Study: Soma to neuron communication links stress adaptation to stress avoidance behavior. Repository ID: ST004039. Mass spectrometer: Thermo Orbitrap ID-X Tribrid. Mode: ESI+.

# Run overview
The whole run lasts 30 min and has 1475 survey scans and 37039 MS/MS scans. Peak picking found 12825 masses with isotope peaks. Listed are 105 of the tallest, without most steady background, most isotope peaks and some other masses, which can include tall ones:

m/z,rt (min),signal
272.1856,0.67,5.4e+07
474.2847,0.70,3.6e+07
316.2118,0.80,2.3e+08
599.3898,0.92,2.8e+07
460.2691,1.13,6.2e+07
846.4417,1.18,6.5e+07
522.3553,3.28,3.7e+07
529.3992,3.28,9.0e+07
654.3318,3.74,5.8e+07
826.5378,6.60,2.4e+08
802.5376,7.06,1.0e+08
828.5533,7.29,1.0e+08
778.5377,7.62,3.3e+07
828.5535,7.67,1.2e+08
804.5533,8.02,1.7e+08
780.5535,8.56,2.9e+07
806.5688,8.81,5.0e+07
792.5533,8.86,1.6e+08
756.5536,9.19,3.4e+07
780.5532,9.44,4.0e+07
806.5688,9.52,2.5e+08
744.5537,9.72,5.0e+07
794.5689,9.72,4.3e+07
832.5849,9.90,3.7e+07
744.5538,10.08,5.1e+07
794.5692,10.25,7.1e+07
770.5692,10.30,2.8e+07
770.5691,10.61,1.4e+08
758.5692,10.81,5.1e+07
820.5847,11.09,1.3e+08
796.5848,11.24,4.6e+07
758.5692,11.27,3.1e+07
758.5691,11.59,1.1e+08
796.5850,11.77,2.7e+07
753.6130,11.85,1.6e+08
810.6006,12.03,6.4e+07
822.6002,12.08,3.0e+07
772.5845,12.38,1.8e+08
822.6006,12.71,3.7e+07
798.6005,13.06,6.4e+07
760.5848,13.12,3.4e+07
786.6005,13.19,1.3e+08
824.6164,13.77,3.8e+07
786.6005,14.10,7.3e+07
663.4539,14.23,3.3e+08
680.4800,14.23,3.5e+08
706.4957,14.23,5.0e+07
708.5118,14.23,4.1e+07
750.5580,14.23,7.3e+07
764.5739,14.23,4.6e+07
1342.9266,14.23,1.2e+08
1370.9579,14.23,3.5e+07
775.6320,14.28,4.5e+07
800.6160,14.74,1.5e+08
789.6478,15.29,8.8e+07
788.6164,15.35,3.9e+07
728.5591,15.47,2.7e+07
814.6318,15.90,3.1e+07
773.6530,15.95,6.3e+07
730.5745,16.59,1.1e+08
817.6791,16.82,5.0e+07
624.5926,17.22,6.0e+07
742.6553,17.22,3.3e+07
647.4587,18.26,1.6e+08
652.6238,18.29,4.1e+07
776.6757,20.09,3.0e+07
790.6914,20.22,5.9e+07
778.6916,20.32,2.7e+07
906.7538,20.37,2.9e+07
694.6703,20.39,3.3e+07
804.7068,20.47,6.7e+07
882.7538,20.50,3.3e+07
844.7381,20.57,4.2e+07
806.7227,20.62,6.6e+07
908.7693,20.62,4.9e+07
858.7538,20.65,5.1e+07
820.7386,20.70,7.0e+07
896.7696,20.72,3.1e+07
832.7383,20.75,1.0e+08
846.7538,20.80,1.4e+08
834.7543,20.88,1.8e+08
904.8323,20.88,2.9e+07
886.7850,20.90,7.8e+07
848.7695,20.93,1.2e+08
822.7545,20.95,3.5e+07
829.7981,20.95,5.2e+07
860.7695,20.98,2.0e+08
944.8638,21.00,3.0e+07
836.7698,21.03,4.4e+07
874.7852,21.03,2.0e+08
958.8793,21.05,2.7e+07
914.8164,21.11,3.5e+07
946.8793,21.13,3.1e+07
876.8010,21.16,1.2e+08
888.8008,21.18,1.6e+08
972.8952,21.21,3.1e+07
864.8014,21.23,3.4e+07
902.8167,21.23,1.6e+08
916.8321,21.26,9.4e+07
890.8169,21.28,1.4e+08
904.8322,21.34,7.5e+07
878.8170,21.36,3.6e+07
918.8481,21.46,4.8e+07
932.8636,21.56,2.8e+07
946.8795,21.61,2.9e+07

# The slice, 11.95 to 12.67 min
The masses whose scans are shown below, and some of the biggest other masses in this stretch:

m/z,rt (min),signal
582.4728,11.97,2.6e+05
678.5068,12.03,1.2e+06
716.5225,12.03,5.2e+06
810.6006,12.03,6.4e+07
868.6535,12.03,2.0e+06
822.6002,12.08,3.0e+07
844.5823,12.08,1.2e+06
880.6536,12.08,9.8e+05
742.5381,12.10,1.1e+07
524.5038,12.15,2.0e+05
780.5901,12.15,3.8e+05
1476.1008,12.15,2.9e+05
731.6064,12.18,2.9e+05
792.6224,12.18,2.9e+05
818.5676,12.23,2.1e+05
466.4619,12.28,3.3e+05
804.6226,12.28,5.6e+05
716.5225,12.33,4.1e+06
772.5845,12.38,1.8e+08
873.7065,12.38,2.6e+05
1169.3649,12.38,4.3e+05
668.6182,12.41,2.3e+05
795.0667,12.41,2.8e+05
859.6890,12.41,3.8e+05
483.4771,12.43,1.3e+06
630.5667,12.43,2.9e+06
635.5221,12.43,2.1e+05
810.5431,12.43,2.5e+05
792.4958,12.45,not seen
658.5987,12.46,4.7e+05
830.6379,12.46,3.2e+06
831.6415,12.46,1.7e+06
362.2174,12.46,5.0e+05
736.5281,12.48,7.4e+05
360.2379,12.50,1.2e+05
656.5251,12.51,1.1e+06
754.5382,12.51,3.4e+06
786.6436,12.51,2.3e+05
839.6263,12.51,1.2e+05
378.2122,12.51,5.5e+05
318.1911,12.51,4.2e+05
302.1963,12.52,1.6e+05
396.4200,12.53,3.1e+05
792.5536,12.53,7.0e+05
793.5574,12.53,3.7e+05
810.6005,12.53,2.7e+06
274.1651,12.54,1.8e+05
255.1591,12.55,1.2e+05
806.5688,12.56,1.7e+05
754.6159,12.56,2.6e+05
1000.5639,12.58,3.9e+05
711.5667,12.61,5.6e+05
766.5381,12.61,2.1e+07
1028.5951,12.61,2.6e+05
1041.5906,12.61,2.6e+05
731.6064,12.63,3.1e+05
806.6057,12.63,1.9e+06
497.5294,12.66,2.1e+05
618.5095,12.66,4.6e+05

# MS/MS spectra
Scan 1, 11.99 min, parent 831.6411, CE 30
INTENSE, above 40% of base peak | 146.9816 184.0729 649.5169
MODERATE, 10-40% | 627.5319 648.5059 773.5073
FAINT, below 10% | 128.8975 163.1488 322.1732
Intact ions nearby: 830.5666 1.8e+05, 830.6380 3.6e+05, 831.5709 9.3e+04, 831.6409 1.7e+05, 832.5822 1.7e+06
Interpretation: Ion formula probably C46H90N2O8P+. The selected precursor is its M+2 isotope peak.

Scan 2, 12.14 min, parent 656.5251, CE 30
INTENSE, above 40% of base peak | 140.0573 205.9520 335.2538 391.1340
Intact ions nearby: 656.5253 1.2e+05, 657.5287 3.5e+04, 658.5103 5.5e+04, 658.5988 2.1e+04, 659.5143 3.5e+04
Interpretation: Ion formula probably C41H70NO5+. A better scan would help confirm this. Some main peaks are unassigned, so the spectrum may be mixed.

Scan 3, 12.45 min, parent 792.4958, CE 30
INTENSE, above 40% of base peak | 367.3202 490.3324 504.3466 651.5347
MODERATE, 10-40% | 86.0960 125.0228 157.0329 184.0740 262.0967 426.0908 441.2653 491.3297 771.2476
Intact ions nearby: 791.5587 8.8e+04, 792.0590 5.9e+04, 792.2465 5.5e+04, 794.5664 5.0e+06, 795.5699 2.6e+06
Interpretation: By mass alone: 125.0228 C6H5O3+, 86.0960 C5H12N+.

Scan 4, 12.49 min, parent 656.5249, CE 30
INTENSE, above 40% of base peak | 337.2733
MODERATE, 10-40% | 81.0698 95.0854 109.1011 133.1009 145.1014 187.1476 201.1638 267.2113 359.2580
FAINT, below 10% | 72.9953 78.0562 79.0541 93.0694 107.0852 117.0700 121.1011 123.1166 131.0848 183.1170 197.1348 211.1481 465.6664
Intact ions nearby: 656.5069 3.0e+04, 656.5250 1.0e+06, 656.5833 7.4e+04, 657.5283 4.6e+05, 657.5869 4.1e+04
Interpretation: Ion formula C41H70NO5+; adduct and structure open. Estimated probability 1.00. Likely class: Glycerolipids.
Peak assignments:
- m/z 359.2580 C23H35O3+
- m/z 337.2733 C21H37O3+
- m/z 211.1481 C16H19+
- m/z 201.1638 C15H21+
- m/z 187.1476 C14H19+
- m/z 183.1170 C14H15+
- m/z 145.1014 C11H13+
- m/z 133.1009 C10H13+
- m/z 131.0848 C10H11+
- m/z 123.1166 C9H15+
- m/z 121.1011 C9H13+
- m/z 117.0700 C9H9+
- m/z 109.1011 C8H13+
- m/z 107.0852 C8H11+
- m/z 95.0854 C7H11+
- m/z 93.0694 C7H9+
- m/z 81.0698 C6H9+
- m/z 79.0541 C6H7+

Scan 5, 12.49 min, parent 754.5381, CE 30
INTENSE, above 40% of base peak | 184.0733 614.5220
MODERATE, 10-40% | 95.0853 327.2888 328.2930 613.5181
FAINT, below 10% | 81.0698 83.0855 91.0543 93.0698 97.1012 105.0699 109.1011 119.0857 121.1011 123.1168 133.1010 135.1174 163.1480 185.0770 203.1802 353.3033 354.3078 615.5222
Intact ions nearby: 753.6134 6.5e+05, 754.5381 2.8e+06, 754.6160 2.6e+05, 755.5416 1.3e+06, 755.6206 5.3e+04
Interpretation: Ion formula C42H77NO8P+; adduct and structure open.

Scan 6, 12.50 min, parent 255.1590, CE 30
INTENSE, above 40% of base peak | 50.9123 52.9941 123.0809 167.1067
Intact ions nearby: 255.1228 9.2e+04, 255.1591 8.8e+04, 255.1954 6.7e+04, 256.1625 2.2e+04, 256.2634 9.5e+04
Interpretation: Ion formula probably C14H23O4+. A better scan would help confirm this. Estimated probability 0.82. The spectrum may be mixed.
Structure candidates for C14H22O4 [M+H]+, most likely first:
- CC(=O)OC(CC1CC=C(C)C1(C)C)OC(C)=O 0.06
- Russulanorol-beta, CC1(C)CC2C3OC(O)C4(O)OC(C)(CC34)C2C1 0.04
- CC1C(C)C2OC1C1C3OC(C(C)(O)C3O)C21C 0.04
- something else 0.86
Peak assignments:
- m/z 167.1067 C10H15O2+ (loss of C4H8O2)
- m/z 123.0809 C8H11O+

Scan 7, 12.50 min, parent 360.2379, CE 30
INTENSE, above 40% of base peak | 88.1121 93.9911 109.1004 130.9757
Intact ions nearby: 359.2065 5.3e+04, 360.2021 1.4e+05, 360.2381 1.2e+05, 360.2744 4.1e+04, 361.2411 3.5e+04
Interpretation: Ion formula probably C18H34NO6+. This ion alone may not settle the call. Estimated probability 0.77. The spectrum may be mixed.
Peak assignments:
- m/z 109.1004 C8H13+
- m/z 88.1121 C5H14N+

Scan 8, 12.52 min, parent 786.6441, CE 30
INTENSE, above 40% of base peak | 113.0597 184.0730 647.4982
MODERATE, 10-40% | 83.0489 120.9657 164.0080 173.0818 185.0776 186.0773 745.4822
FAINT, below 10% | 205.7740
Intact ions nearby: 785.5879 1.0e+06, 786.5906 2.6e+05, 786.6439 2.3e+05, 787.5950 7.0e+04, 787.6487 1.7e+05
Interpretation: By mass alone: 173.0818 C9H9N4+, 113.0597 C6H9O2+, 83.0489 C5H7O+. The spectrum may be mixed.

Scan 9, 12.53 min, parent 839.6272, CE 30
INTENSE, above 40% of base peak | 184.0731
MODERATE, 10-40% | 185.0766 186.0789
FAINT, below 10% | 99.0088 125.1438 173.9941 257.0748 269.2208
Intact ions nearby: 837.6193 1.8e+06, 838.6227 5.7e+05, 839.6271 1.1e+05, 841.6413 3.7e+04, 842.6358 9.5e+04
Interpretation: Ion formula probably C47H88N2O8P+.
Peak assignments:
- m/z 184.0731 C5H15NO4P+
- m/z 173.9941 C5H5NO4P+

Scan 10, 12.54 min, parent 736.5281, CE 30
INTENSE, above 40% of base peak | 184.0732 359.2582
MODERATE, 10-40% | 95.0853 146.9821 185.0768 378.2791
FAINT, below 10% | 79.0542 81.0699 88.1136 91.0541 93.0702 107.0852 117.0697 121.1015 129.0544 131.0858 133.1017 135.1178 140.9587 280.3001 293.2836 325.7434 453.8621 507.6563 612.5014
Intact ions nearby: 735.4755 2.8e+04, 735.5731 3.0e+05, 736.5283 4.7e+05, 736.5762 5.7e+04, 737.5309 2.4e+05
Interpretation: Ion formula C42H75NO7P+; adduct and structure open. Estimated probability 0.98.
Peak assignments:
- m/z 378.2791 C26H36NO+
- m/z 359.2582 C23H35O3+
- m/z 293.2836 C20H37O+
- m/z 280.3001 C19H38N+
- m/z 184.0732 C5H15NO4P+
- m/z 140.9587 CH2O6P+
- m/z 133.1017 C10H13+
- m/z 131.0858 C10H11+
- m/z 129.0544 C6H9O3+
- m/z 121.1015 C9H13+
- m/z 117.0697 C9H9+
- m/z 107.0852 C8H11+
- m/z 95.0853 C7H11+
- m/z 93.0702 C7H9+
- m/z 91.0541 C7H7+
- m/z 81.0699 C6H9+
- m/z 79.0542 C6H7+

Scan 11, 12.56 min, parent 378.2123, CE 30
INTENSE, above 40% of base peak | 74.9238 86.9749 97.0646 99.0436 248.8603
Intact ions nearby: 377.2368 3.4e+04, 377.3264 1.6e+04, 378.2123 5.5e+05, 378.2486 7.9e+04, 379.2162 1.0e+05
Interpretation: Ion formula C17H32NO8+; adduct and structure open. A better scan would help confirm this. Some main peaks are unassigned, so the spectrum may be mixed.

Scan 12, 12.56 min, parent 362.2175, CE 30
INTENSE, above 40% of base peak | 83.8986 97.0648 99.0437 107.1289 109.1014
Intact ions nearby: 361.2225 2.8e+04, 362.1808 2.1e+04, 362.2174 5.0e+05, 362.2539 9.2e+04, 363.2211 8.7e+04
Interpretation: C17H32NO7+; most likely C17H28O7 as [M+NH4]+. No structure assigned. Estimated probability 0.72.
Structure candidates for C17H28O7 [M+NH4]+, most likely first:
- [6-oxo-6-(2-prop-2-enoyloxyethoxy)hexyl] 6-hydroxyhexanoate, C=CC(=O)OCCOC(=O)CCCCCOC(=O)CCCCCO 0.35
- something else 0.65
Peak assignments:
- m/z 109.1014 C8H13+
- m/z 99.0437 C5H7O2+
- m/z 97.0648 C6H9O+

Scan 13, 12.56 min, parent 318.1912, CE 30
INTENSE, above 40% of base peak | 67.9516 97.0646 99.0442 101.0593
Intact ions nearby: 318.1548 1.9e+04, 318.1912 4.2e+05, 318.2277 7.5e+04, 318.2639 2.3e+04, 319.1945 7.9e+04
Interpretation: Ion formula probably C15H28NO6+. Estimated probability 0.83.
Peak assignments:
- m/z 101.0593 C5H9O2+
- m/z 99.0442 C5H7O2+
- m/z 97.0646 C6H9O+

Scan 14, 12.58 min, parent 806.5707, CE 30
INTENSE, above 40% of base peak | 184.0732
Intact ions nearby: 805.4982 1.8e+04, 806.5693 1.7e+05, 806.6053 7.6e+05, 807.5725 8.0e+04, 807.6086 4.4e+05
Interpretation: C46H81NO8P+; most likely C46H80NO8P as [M+H]+. No structure assigned. Estimated probability 0.93. Likely class: Glycerophospholipids.
Peak assignments:
- m/z 184.0732 C5H15NO4P+

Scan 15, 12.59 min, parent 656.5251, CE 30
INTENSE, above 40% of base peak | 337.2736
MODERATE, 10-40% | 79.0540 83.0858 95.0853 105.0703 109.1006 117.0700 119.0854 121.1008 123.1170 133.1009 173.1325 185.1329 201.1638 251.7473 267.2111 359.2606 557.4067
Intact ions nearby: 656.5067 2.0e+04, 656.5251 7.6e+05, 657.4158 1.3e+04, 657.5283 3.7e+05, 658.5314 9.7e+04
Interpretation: Ion formula probably C41H70NO5+.
Peak assignments:
- m/z 557.4067 C34H55NO5+•
- m/z 359.2606 C26H33N+•
- m/z 337.2736 C21H37O3+
- m/z 267.2111 C20H27+
- m/z 201.1638 C15H21+
- m/z 185.1329 C14H17+
- m/z 173.1325 C13H17+
- m/z 133.1009 C10H13+
- m/z 123.1170 C9H15+
- m/z 121.1008 C9H13+
- m/z 119.0854 C9H11+
- m/z 117.0700 C9H9+
- m/z 109.1006 C8H13+
- m/z 105.0703 C8H9+
- m/z 95.0853 C7H11+
- m/z 83.0858 C6H11+
- m/z 79.0540 C6H7+

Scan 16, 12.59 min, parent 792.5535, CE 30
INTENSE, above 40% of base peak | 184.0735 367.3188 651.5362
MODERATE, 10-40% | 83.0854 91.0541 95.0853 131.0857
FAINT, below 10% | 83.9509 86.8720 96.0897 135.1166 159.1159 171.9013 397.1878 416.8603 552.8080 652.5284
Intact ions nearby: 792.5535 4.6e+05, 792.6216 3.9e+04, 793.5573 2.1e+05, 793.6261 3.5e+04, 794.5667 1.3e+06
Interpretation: Ion formula C45H79NO8P+; adduct and structure open.

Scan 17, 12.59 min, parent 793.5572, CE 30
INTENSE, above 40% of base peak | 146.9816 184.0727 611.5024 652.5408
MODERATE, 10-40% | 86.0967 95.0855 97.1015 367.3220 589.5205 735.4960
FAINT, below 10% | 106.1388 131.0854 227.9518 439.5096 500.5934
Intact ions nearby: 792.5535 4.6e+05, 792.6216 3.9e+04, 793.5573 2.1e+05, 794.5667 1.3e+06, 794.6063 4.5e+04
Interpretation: Ion formula C45H79NO8P+; adduct and structure open. The selected precursor is its M+1 isotope peak. Estimated probability 0.92.

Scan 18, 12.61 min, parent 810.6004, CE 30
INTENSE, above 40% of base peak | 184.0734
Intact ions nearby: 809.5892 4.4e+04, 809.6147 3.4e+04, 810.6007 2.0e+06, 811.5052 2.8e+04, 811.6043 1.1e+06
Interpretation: C46H85NO8P+; most likely C46H84NO8P as [M+H]+. No structure assigned. Estimated probability 1.00.
Peak assignments:
- m/z 184.0734 C5H15NO4P+

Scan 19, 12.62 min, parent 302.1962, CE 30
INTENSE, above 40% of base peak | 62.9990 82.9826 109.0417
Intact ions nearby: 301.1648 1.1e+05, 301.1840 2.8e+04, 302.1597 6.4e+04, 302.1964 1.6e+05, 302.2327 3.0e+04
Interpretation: Ion formula probably C15H28NO5+. A better scan would help confirm this. Some main peaks are unassigned, so the spectrum may be mixed.

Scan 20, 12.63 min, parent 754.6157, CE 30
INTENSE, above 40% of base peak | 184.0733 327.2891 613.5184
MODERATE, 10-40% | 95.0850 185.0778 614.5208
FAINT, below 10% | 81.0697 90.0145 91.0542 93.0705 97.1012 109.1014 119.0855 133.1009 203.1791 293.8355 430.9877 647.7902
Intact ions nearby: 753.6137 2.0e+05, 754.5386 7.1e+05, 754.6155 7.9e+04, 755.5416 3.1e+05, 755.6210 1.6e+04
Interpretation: By mass alone: 133.1009 C10H13+, 119.0855 C9H11+, 109.1014 C8H13+, 97.1012 C7H13+, 95.0850 C7H11+, 91.0542 C7H7+, 81.0697 C6H9+. The spectrum may be mixed.

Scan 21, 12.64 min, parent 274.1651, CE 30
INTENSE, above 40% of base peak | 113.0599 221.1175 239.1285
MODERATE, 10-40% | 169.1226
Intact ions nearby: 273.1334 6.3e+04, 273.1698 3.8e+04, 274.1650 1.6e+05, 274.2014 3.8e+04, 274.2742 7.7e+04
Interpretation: Ion formula C13H24NO5+; adduct and structure open. Estimated probability 0.90.
Peak assignments:
- m/z 221.1175 C13H17O3+ (loss of 2 H2O + NH3)
- m/z 169.1226 C10H17O2+
- m/z 113.0599 C6H9O2+

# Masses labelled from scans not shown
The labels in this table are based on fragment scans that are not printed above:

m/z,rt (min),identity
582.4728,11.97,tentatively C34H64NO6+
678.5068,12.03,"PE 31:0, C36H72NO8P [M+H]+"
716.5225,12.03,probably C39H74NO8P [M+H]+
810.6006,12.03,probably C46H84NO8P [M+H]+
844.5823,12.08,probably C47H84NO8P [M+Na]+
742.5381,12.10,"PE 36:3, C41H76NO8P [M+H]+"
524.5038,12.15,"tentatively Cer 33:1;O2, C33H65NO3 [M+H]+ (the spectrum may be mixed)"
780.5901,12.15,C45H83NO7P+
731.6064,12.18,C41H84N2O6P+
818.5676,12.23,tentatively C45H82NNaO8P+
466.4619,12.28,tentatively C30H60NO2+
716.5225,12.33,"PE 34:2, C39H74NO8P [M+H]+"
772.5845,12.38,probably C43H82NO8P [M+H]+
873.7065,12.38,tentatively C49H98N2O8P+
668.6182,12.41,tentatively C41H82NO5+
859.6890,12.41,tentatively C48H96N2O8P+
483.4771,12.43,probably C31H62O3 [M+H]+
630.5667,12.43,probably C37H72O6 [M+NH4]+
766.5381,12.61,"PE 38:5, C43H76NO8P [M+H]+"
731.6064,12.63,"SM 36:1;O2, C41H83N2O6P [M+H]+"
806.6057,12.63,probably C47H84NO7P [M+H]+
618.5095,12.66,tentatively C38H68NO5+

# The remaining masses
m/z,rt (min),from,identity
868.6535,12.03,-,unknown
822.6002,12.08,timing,probably [M+H]+ of the molecule that gives 844.5823 (C47H84NO8P)
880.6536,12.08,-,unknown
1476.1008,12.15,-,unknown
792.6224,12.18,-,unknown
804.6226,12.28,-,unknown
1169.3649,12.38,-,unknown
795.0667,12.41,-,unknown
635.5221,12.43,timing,probably [M+Na]+ of the molecule that gives 630.5667 (C37H72O6)
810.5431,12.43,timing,probably [M+K]+ of the molecule that gives 772.5845 (C43H82NO8P)
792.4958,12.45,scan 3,unknown
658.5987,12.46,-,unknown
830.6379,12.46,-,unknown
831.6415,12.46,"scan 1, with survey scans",probably an isotope peak of 830.6379
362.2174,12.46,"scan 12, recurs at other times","probably C17H28O7 [M+NH4]+ (perhaps background, or a peak's tail)"
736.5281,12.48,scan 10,C42H75NO7P+
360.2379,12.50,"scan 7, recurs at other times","tentatively C18H34NO6+ (the spectrum may be mixed) (perhaps background, or a peak's tail)"
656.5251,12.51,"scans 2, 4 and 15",tentatively C41H70NO5+ (the spectrum may be mixed)
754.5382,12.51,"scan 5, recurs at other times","probably C42H77NO8P+ (perhaps background, or a peak's tail)"
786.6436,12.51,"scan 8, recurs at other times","unknown (perhaps background, or a peak's tail)"
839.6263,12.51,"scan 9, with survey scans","probably an isotope peak of 836.6159, and not the ion that its scan alone suggests"
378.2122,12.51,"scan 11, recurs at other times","probably C17H32NO8+ (the spectrum may be mixed) (perhaps background, or a peak's tail)"
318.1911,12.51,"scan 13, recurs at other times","tentatively C15H28NO6+ (perhaps background, or a peak's tail)"
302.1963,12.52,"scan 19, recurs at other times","tentatively C15H28NO5+ (the spectrum may be mixed) (perhaps background, or a peak's tail)"
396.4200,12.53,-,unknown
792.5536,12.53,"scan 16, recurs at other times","probably C45H79NO8P+ (perhaps background, or a peak's tail)"
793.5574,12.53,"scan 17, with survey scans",probably an isotope peak of 792.5536
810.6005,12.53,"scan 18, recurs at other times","probably C46H84NO8P [M+H]+ (perhaps background, or a peak's tail)"
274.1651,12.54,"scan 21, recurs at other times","C13H24NO5+ (perhaps background, or a peak's tail)"
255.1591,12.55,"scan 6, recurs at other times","tentatively C14H23O4+ (the spectrum may be mixed) (perhaps background, or a peak's tail)"
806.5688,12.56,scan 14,probably C46H80NO8P [M+H]+
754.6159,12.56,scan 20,unknown
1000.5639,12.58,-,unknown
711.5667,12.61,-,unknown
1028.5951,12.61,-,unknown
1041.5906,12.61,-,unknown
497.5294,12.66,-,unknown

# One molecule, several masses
- At 12.08 min, 2 masses probably come from one molecule, C47H84NO8P: 844.5823 [M+Na]+ and 822.6002 [M+H]+.
- At 12.38 min, 2 masses probably come from one molecule, C43H82NO8P: 772.5845 [M+H]+ and 810.5431 [M+K]+.
- At 12.43 min, 2 masses probably come from one molecule, C37H72O6: 630.5667 [M+NH4]+ and 635.5221 [M+Na]+.